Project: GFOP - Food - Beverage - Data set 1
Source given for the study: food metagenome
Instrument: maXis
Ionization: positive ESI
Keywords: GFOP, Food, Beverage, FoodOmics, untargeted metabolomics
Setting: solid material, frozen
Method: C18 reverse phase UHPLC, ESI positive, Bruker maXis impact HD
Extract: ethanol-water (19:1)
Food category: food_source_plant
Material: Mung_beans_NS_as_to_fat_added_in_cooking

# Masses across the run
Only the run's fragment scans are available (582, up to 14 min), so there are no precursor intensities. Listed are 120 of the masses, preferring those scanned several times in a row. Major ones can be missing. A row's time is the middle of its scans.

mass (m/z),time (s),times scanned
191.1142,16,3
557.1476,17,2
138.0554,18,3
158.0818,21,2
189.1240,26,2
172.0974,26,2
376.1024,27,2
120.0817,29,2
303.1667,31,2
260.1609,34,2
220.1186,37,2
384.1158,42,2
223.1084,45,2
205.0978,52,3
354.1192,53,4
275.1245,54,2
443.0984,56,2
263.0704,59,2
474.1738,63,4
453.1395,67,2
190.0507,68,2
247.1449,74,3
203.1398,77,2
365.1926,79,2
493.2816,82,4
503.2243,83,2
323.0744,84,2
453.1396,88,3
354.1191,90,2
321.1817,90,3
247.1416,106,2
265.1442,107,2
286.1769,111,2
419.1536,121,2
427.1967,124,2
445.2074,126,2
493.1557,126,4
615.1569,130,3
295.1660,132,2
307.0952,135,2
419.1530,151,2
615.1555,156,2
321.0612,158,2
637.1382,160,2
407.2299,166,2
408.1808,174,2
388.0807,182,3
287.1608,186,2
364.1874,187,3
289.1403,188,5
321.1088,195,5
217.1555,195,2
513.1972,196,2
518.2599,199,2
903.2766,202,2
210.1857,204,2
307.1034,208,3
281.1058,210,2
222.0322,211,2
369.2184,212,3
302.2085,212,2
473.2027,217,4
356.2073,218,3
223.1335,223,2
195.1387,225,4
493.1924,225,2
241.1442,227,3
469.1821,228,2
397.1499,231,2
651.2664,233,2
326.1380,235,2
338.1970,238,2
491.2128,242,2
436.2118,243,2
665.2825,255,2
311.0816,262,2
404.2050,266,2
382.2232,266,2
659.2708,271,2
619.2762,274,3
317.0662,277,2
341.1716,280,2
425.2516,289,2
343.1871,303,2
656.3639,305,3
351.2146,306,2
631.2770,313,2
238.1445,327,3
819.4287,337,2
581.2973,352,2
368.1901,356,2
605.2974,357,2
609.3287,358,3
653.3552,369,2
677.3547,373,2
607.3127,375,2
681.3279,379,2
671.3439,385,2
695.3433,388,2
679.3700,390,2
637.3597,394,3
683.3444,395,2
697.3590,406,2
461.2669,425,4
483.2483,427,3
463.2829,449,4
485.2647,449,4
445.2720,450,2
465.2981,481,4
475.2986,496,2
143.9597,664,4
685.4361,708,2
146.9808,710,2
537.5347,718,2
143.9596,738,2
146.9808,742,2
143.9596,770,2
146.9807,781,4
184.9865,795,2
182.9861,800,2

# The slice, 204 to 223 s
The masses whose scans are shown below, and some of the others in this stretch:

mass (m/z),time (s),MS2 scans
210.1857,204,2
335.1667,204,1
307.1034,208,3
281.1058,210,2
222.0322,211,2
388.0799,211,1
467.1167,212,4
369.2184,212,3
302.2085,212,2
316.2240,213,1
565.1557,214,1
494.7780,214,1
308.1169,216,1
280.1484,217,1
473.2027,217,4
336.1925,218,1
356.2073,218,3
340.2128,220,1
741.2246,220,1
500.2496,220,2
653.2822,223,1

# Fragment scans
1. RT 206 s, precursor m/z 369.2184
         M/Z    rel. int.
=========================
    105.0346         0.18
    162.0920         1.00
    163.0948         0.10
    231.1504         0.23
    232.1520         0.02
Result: C22H29N2O3+; most likely C22H28N2O3 as [M+H]+. No structure assigned.
Peak formulas, by exact mass: 231.1504 = C14H19N2O+; 162.0920 = C10H12NO+; 105.0346 = C7H5O+

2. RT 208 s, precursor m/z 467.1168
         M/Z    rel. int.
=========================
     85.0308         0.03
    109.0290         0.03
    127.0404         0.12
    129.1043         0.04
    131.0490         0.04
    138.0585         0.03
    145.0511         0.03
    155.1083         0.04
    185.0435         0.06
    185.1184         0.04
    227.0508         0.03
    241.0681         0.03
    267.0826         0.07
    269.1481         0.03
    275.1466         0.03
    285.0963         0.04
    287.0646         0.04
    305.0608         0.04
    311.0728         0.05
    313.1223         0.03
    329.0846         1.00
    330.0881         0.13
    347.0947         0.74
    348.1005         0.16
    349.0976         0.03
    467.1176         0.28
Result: C19H24NaO12+; most likely C19H24O12 as [M+Na]+. No structure assigned.
Peak formulas, by exact mass: 467.1176 = C19H24NaO12+ precursor; 347.0947 = C12H20NaO10+; 329.0846 = C12H18NaO9+; 185.1184 = C10H17O3+; 185.0435 = C6H10NaO5+; 131.0490 = C9H7O+; 127.0404 = C6H7O3+

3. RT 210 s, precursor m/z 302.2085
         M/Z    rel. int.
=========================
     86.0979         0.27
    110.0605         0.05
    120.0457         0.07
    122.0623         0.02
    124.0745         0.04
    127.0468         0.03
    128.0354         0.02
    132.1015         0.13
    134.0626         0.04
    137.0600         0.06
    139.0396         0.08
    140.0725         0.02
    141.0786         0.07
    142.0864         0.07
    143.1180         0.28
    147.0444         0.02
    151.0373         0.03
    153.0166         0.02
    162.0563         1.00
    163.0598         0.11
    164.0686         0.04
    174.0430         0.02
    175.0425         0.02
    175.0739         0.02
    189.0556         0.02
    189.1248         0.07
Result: C14H28N3O4+; most likely C14H27N3O4 as [M+H]+. No structure assigned. A better scan would help confirm this.
Peak formulas, by exact mass: 189.1248 = C8H17N2O3+; 162.0563 = C9H8NO2+; 143.1180 = C7H15N2O+; 142.0864 = C7H12NO2+; 139.0396 = C7H7O3+; 137.0600 = C8H9O2+; 132.1015 = C6H14NO2+; 120.0457 = C7H6NO+; 110.0605 = C6H8NO+

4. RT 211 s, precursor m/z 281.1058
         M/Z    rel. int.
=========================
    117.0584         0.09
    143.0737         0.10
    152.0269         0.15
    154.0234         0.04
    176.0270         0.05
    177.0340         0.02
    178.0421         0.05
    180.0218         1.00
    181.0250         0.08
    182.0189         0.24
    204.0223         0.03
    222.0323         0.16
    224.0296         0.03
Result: The ion is C14H18ClN2O2+. Class: Carboxylic acids and derivatives.
Peak formulas, by exact mass: 222.0323 = C11H9ClNO2+; 180.0218 = C9H7ClNO+; 178.0421 = C10H9ClN+; 176.0270 = C10H7ClN+; 152.0269 = C8H7ClN+; 143.0737 = C10H9N+•

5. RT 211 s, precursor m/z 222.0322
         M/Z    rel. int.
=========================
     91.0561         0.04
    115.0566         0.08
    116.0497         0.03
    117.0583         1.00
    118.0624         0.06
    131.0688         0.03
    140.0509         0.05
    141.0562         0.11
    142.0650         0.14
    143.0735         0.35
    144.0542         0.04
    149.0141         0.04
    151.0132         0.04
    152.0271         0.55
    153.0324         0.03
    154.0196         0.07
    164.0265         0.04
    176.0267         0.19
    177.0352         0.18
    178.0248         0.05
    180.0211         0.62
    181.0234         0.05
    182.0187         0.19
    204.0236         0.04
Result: The ion is C11H9ClNO2+. Class: Indoles and derivatives.
Peak formulas, by exact mass: 180.0211 = C9H7ClNO+; 177.0352 = C10H8ClN+•; 176.0267 = C10H7ClN+; 152.0271 = C8H7ClN+; 143.0735 = C10H9N+•; 142.0650 = C10H8N+; 140.0509 = C10H6N+; 117.0583 = C8H7N+•

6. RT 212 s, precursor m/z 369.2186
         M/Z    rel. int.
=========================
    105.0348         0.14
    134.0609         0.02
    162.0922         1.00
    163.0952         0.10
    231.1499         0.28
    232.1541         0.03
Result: C22H29N2O3+; most likely C22H28N2O3 as [M+H]+. No structure assigned.
Peak formulas, by exact mass: 231.1499 = C14H19N2O+; 162.0922 = C10H12NO+; 105.0348 = C7H5O+

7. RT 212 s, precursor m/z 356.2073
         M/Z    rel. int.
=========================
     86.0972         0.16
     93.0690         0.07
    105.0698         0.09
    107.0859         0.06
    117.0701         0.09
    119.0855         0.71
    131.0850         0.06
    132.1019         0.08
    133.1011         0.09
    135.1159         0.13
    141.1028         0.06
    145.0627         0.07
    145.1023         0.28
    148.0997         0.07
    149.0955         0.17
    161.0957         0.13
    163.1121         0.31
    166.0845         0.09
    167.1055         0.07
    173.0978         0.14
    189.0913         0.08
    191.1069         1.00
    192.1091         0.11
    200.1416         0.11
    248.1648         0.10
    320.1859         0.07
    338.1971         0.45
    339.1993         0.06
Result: C18H30NO6+; most likely C18H29NO6 as [M+H]+. No structure assigned.
Peak formulas, by exact mass: 338.1971 = C18H28NO5+; 320.1859 = C18H26NO4+; 248.1648 = C15H22NO2+; 191.1069 = C12H15O2+; 189.0913 = C12H13O2+; 173.0978 = C12H13O+; 163.1121 = C11H15O+; 145.1023 = C11H13+; 133.1011 = C10H13+; 132.1019 = C6H14NO2+; 119.0855 = C9H11+; 117.0701 = C9H9+; 107.0859 = C8H11+; 105.0698 = C8H9+; 86.0972 = C5H12N+

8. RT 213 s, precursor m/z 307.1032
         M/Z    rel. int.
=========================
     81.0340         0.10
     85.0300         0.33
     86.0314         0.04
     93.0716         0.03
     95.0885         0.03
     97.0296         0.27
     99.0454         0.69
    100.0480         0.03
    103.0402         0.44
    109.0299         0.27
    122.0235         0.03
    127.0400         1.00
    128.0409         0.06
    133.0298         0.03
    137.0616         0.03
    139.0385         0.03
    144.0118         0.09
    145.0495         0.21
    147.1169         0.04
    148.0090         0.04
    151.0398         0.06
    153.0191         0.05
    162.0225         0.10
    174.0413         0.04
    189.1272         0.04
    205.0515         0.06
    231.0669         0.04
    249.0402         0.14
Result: The ion is C12H19O9+.
Peak formulas, by exact mass: 205.0515 = C11H9O4+; 153.0191 = C7H5O4+; 151.0398 = C8H7O3+; 145.0495 = C6H9O4+; 127.0400 = C6H7O3+; 109.0299 = C6H5O2+; 103.0402 = C4H7O3+; 99.0454 = C5H7O2+; 97.0296 = C5H5O2+; 81.0340 = C5H5O+
Structure candidates, most likely first: 0.17 CC(O)(CC(=O)O)CC(=O)OC(=O)CC(C)(O)CC(=O)O as [M+H]+; 0.11 CC(O)(CC(=O)O)CC(=O)OCC1OC(O)C(O)C(O)C1O as [M+H-H2O]+; 0.04 CC(O)(CC(=O)O)CC(=O)OC(C)(CC(=O)O)CC(=O)O as [M+H]+; 0.68 none of these

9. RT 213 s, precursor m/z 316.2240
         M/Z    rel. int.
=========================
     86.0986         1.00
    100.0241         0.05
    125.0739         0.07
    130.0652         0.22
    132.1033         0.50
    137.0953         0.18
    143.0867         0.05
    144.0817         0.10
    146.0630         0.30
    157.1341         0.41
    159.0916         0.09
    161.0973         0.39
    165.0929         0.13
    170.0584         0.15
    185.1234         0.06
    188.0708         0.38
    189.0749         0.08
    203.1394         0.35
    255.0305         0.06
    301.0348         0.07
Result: C15H30N3O4+; most likely C15H29N3O4 as [M+H]+. No structure assigned.
Peak formulas, by exact mass: 203.1394 = C9H19N2O3+; 170.0584 = C8H10O4+•; 161.0973 = C11H13O+; 159.0916 = C10H11N2+; 157.1341 = C8H17N2O+; 144.0817 = C10H10N+; 143.0867 = C11H11+; 137.0953 = C7H11N3+•; 132.1033 = C6H14NO2+; 130.0652 = C9H8N+
Structure candidates for C15H29N3O4 [M+H]+, most likely first: 0.13 Leu-Ala-Leu, CC(C)CC(N)C(=O)NC(C)C(=O)NC(CC(C)C)C(=O)O; 0.04 Leu-Ala-Ile, CCC(C)C(NC(=O)C(C)NC(=O)C(N)CC(C)C)C(=O)O; 0.04 Ile-Ala-Leu, CCC(C)C(N)C(=O)NC(C)C(=O)NC(CC(C)C)C(=O)O; 0.03 Ile-Ala-Ile, CCC(C)C(N)C(=O)NC(C)C(=O)NC(C(=O)O)C(C)CC; 0.76 none of these

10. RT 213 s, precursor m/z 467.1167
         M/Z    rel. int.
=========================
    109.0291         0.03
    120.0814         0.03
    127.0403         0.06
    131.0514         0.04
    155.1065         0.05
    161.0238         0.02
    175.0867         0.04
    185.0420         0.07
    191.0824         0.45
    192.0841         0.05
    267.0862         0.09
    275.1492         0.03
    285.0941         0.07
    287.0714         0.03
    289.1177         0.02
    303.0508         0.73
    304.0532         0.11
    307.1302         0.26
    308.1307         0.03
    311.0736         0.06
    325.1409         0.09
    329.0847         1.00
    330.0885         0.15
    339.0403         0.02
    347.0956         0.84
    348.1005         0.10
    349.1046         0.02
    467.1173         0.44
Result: C19H24NaO12+; most likely C19H24O12 as [M+Na]+. No structure assigned.
Peak formulas, by exact mass: 467.1173 = C19H24NaO12+ precursor; 347.0956 = C12H20NaO10+; 329.0847 = C12H18NaO9+; 311.0736 = C12H16NaO8+; 285.0941 = C11H18NaO7+; 185.0420 = C6H10NaO5+; 155.1065 = C9H15O2+; 127.0403 = C6H7O3+

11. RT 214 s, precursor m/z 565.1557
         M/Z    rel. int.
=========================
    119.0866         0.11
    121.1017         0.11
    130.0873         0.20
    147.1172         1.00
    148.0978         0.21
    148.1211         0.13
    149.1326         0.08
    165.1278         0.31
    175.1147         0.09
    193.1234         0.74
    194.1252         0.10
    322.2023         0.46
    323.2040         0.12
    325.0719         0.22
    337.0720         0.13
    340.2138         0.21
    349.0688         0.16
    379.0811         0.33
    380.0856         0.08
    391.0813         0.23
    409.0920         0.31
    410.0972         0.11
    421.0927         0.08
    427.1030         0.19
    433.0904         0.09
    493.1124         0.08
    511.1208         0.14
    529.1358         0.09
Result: C26H29O14+; most likely C26H28O14 as [M+H]+. No structure assigned. Class: Flavonoids.
Peak formulas, by exact mass: 529.1358 = C26H25O12+; 493.1124 = C26H21O10+; 427.1030 = C22H19O9+; 421.0927 = C23H17O8+; 337.0720 = C19H13O6+; 325.0719 = C18H13O6+; 193.1234 = C12H17O2+; 165.1278 = C11H17O+; 149.1326 = C11H17+; 147.1172 = C11H15+; 121.1017 = C9H13+; 119.0866 = C9H11+
Structure candidates for C26H28O14 [M+H]+, most likely first: 0.26 Schaftoside, O=c1cc(-c2ccc(O)cc2)oc2c(C3OCC(O)C(O)C3O)c(O)c(C3OC(CO)C(O)C(O)C3O)c(O)c12; 0.15 Isoschaftoside, O=c1cc(-c2ccc(O)cc2)oc2c(C3OC(CO)C(O)C(O)C3O)c(O)c(C3OCC(O)C(O)C3O)c(O)c12; 0.10 O=c1c(C2OCC(O)C(O)C2O)c(-c2ccc(O)cc2)oc2cc(O)c(C3OC(CO)C(O)C(O)C3O)c(O)c12; 0.06 O=c1c(C2OCC(O)C(O)C2O)c(-c2ccc(O)cc2)oc2c(C3OC(CO)C(O)C(O)C3O)c(O)cc(O)c12; 0.06 Apigenin 6-C-glucoside 8-C-arabinoside, O=c1cc(-c2ccc(O)cc2)oc2c(C3OC(CO)C(O)C3O)c(O)c(C3OC(CO)C(O)C(O)C3O)c(O)c12; 0.37 none of these

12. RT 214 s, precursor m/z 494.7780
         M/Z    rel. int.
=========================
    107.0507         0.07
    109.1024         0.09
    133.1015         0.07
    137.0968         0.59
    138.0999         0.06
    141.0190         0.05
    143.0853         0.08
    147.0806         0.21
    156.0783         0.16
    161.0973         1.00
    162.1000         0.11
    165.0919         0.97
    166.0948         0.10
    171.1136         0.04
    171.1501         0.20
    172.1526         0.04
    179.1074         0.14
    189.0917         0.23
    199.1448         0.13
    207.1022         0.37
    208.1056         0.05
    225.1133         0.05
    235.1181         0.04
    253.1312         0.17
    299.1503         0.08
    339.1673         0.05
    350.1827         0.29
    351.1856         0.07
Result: By mass alone: 143.0853 C11H11+, 133.1015 C10H13+, 109.1024 C8H13+.

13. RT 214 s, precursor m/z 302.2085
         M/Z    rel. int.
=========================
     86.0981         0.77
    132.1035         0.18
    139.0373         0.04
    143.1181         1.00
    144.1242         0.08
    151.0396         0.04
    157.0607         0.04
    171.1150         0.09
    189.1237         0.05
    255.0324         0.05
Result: C14H28N3O4+; most likely C14H27N3O4 as [M+H]+. No structure assigned.
Peak formulas, by exact mass: 189.1237 = C8H17N2O3+; 143.1181 = C7H15N2O+; 132.1035 = C6H14NO2+
Structure candidates for C14H27N3O4 [M+H]+, most likely first: 0.17 Gly-Ile-Ile, CCC(C)C(NC(=O)C(NC(=O)CN)C(C)CC)C(=O)O; 0.05 Gly-Leu-Ile, CCC(C)C(NC(=O)C(CC(C)C)NC(=O)CN)C(=O)O; 0.04 Gly-Ile-Leu, CCC(C)C(NC(=O)CN)C(=O)NC(CC(C)C)C(=O)O; 0.74 none of these

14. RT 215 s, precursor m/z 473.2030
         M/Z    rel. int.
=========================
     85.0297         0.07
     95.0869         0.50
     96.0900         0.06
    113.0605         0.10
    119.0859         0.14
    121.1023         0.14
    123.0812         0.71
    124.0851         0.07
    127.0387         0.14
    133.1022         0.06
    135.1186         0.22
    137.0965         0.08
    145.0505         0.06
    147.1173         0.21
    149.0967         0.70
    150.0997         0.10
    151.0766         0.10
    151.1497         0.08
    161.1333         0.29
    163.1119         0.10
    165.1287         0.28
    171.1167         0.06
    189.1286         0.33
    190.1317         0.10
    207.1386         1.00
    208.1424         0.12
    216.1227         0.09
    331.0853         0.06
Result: C22H33O11+; most likely C22H32O11 as [M+H]+. No structure assigned.
Peak formulas, by exact mass: 207.1386 = C13H19O2+; 189.1286 = C13H17O+; 171.1167 = C13H15+; 165.1287 = C11H17O+; 163.1119 = C11H15O+; 161.1333 = C12H17+; 151.1497 = C11H19+; 151.0766 = C9H11O2+; 149.0967 = C10H13O+; 147.1173 = C11H15+; 145.0505 = C6H9O4+; 137.0965 = C9H13O+; 133.1022 = C10H13+; 127.0387 = C6H7O3+; 123.0812 = C8H11O+; 121.1023 = C9H13+; 119.0859 = C9H11+; 113.0605 = C6H9O2+; 95.0869 = C7H11+; 85.0297 = C4H5O2+

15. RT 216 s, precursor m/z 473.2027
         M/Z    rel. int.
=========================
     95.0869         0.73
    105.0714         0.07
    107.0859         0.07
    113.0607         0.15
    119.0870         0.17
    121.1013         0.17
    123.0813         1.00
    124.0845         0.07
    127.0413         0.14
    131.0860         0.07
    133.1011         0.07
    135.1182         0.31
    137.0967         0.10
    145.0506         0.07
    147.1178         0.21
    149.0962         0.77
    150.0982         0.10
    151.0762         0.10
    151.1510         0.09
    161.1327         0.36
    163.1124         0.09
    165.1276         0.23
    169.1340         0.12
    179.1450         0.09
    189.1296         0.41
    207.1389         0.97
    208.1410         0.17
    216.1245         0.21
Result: C22H33O11+; most likely C22H32O11 as [M+H]+. No structure assigned.
Peak formulas, by exact mass: 207.1389 = C13H19O2+; 165.1276 = C11H17O+; 163.1124 = C11H15O+; 161.1327 = C12H17+; 151.0762 = C9H11O2+; 149.0962 = C10H13O+; 147.1178 = C11H15+; 145.0506 = C6H9O4+; 137.0967 = C9H13O+; 135.1182 = C10H15+; 133.1011 = C10H13+; 131.0860 = C10H11+; 123.0813 = C8H11O+; 121.1013 = C9H13+; 119.0870 = C9H11+; 113.0607 = C6H9O2+; 107.0859 = C8H11+; 95.0869 = C7H11+

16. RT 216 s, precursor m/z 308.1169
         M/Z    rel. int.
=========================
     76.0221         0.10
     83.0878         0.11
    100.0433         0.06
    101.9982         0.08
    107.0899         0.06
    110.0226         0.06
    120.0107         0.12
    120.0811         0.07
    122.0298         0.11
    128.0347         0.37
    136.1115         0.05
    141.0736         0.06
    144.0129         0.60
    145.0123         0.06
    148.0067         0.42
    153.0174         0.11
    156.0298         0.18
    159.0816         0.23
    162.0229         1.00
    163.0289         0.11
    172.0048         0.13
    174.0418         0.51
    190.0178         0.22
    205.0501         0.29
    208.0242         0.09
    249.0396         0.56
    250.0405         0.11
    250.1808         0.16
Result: Tentative composition C12H22NO6S+.
Peak formulas, by exact mass: 190.0178 = C6H8NO4S+; 162.0229 = C5H8NO3S+; 159.0816 = C11H11O+; 156.0298 = C6H6NO4+; 148.0067 = C4H6NO3S+; 144.0129 = C5H6NO2S+; 141.0736 = C8H13S+; 128.0347 = C5H6NO3+; 120.0811 = C8H10N+; 76.0221 = C2H6NS+

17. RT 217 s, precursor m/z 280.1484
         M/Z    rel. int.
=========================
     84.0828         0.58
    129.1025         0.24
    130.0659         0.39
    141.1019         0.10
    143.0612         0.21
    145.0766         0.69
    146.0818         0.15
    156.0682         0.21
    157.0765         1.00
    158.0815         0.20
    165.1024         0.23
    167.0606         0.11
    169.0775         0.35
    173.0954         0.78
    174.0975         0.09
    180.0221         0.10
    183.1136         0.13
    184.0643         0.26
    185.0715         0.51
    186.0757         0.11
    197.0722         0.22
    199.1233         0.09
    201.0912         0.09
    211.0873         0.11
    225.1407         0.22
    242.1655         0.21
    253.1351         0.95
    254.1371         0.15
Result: By mass alone: 145.0766 C9H9N2+, 130.0659 C9H8N+.

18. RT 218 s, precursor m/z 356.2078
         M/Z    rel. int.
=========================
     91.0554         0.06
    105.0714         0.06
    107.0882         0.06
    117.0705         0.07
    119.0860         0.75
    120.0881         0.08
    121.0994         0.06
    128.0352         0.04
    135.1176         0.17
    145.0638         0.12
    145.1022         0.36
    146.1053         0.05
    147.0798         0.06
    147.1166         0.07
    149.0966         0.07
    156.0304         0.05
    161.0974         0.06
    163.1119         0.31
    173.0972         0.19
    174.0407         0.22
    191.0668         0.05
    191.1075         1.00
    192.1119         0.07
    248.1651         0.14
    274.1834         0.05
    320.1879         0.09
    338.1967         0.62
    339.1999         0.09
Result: The ion is C18H30NO6+.
Peak formulas, by exact mass: 338.1967 = C18H28NO5+; 320.1879 = C18H26NO4+; 248.1651 = C15H22NO2+; 191.1075 = C12H15O2+; 174.0407 = C6H8NO5+; 173.0972 = C12H13O+; 163.1119 = C11H15O+; 161.0974 = C11H13O+; 156.0304 = C6H6NO4+; 149.0966 = C10H13O+; 147.1166 = C11H15+; 145.1022 = C11H13+; 135.1176 = C10H15+; 119.0860 = C9H11+; 117.0705 = C9H9+; 91.0554 = C7H7+

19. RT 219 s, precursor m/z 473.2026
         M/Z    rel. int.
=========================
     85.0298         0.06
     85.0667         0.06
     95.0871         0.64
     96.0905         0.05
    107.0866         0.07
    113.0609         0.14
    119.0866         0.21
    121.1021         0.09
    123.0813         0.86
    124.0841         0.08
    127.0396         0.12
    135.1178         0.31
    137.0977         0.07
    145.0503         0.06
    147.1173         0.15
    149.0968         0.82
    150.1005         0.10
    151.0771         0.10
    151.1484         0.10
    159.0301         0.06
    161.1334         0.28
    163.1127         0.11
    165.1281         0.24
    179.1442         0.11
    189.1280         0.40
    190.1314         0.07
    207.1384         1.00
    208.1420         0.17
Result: The ion is C22H33O11+.
Peak formulas, by exact mass: 207.1384 = C13H19O2+; 189.1280 = C13H17O+; 179.1442 = C12H19O+; 165.1281 = C11H17O+; 163.1127 = C11H15O+; 161.1334 = C12H17+; 159.0301 = C6H7O5+; 151.1484 = C11H19+; 149.0968 = C10H13O+; 147.1173 = C11H15+; 145.0503 = C6H9O4+; 135.1178 = C10H15+; 127.0396 = C6H7O3+; 123.0813 = C8H11O+; 121.1021 = C9H13+; 119.0866 = C9H11+; 113.0609 = C6H9O2+; 107.0866 = C8H11+

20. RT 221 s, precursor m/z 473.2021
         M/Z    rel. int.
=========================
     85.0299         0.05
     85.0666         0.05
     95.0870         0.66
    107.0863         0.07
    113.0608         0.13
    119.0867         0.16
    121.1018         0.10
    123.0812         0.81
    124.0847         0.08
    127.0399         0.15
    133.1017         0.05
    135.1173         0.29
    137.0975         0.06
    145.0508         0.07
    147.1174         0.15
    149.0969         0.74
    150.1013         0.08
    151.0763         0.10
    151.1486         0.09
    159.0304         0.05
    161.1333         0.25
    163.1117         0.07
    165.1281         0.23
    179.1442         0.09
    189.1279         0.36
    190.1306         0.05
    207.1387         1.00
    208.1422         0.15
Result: The ion is C22H33O11+.
Peak formulas, by exact mass: 207.1387 = C13H19O2+; 189.1279 = C13H17O+; 179.1442 = C12H19O+; 165.1281 = C11H17O+; 163.1117 = C11H15O+; 161.1333 = C12H17+; 159.0304 = C6H7O5+; 151.1486 = C11H19+; 151.0763 = C9H11O2+; 149.0969 = C10H13O+; 147.1174 = C11H15+; 145.0508 = C6H9O4+; 137.0975 = C9H13O+; 135.1173 = C10H15+; 133.1017 = C10H13+; 127.0399 = C6H7O3+; 123.0812 = C8H11O+; 121.1018 = C9H13+; 119.0867 = C9H11+; 113.0608 = C6H9O2+; 107.0863 = C8H11+

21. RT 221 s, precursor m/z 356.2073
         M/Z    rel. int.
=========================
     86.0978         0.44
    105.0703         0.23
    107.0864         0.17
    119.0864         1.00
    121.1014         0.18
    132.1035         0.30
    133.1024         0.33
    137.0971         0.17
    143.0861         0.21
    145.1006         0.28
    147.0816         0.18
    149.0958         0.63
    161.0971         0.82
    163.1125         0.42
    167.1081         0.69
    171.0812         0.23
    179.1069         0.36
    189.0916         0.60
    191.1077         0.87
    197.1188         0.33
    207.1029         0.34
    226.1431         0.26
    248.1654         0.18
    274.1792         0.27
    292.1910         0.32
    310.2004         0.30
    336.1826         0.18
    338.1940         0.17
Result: C18H30NO6+; most likely C18H29NO6 as [M+H]+. No structure assigned.
Peak formulas, by exact mass: 292.1910 = C17H26NO3+; 248.1654 = C15H22NO2+; 207.1029 = C12H15O3+; 197.1188 = C11H17O3+; 191.1077 = C12H15O2+; 189.0916 = C12H13O2+; 179.1069 = C11H15O2+; 171.0812 = C12H11O+; 167.1081 = C10H15O2+; 163.1125 = C11H15O+; 161.0971 = C11H13O+; 149.0958 = C10H13O+; 147.0816 = C10H11O+; 143.0861 = C11H11+; 137.0971 = C9H13O+; 133.1024 = C10H13+; 121.1014 = C9H13+; 119.0864 = C9H11+; 107.0864 = C8H11+; 105.0703 = C8H9+; 86.0978 = C5H12N+

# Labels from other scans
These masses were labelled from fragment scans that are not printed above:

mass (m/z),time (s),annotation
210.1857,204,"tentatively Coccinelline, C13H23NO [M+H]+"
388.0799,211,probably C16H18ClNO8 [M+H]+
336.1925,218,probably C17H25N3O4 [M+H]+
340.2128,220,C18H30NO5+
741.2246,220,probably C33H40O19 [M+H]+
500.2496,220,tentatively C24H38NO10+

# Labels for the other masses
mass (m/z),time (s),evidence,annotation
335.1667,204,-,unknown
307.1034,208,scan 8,C12H19O9+
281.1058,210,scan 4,C14H18ClN2O2+
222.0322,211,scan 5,C11H9ClNO2+
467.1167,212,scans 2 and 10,probably C19H24O12 [M+Na]+
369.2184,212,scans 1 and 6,probably C22H28N2O3 [M+H]+
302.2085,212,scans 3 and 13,probably C14H27N3O4 [M+H]+
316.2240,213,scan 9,probably C15H29N3O4 [M+H]+
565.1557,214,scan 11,probably C26H28O14 [M+H]+
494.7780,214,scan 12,unknown
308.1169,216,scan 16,tentatively C12H22NO6S+
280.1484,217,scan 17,unknown
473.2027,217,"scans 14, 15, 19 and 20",probably C22H32O11 [M+H]+
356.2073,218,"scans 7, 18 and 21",probably C18H29NO6 [M+H]+
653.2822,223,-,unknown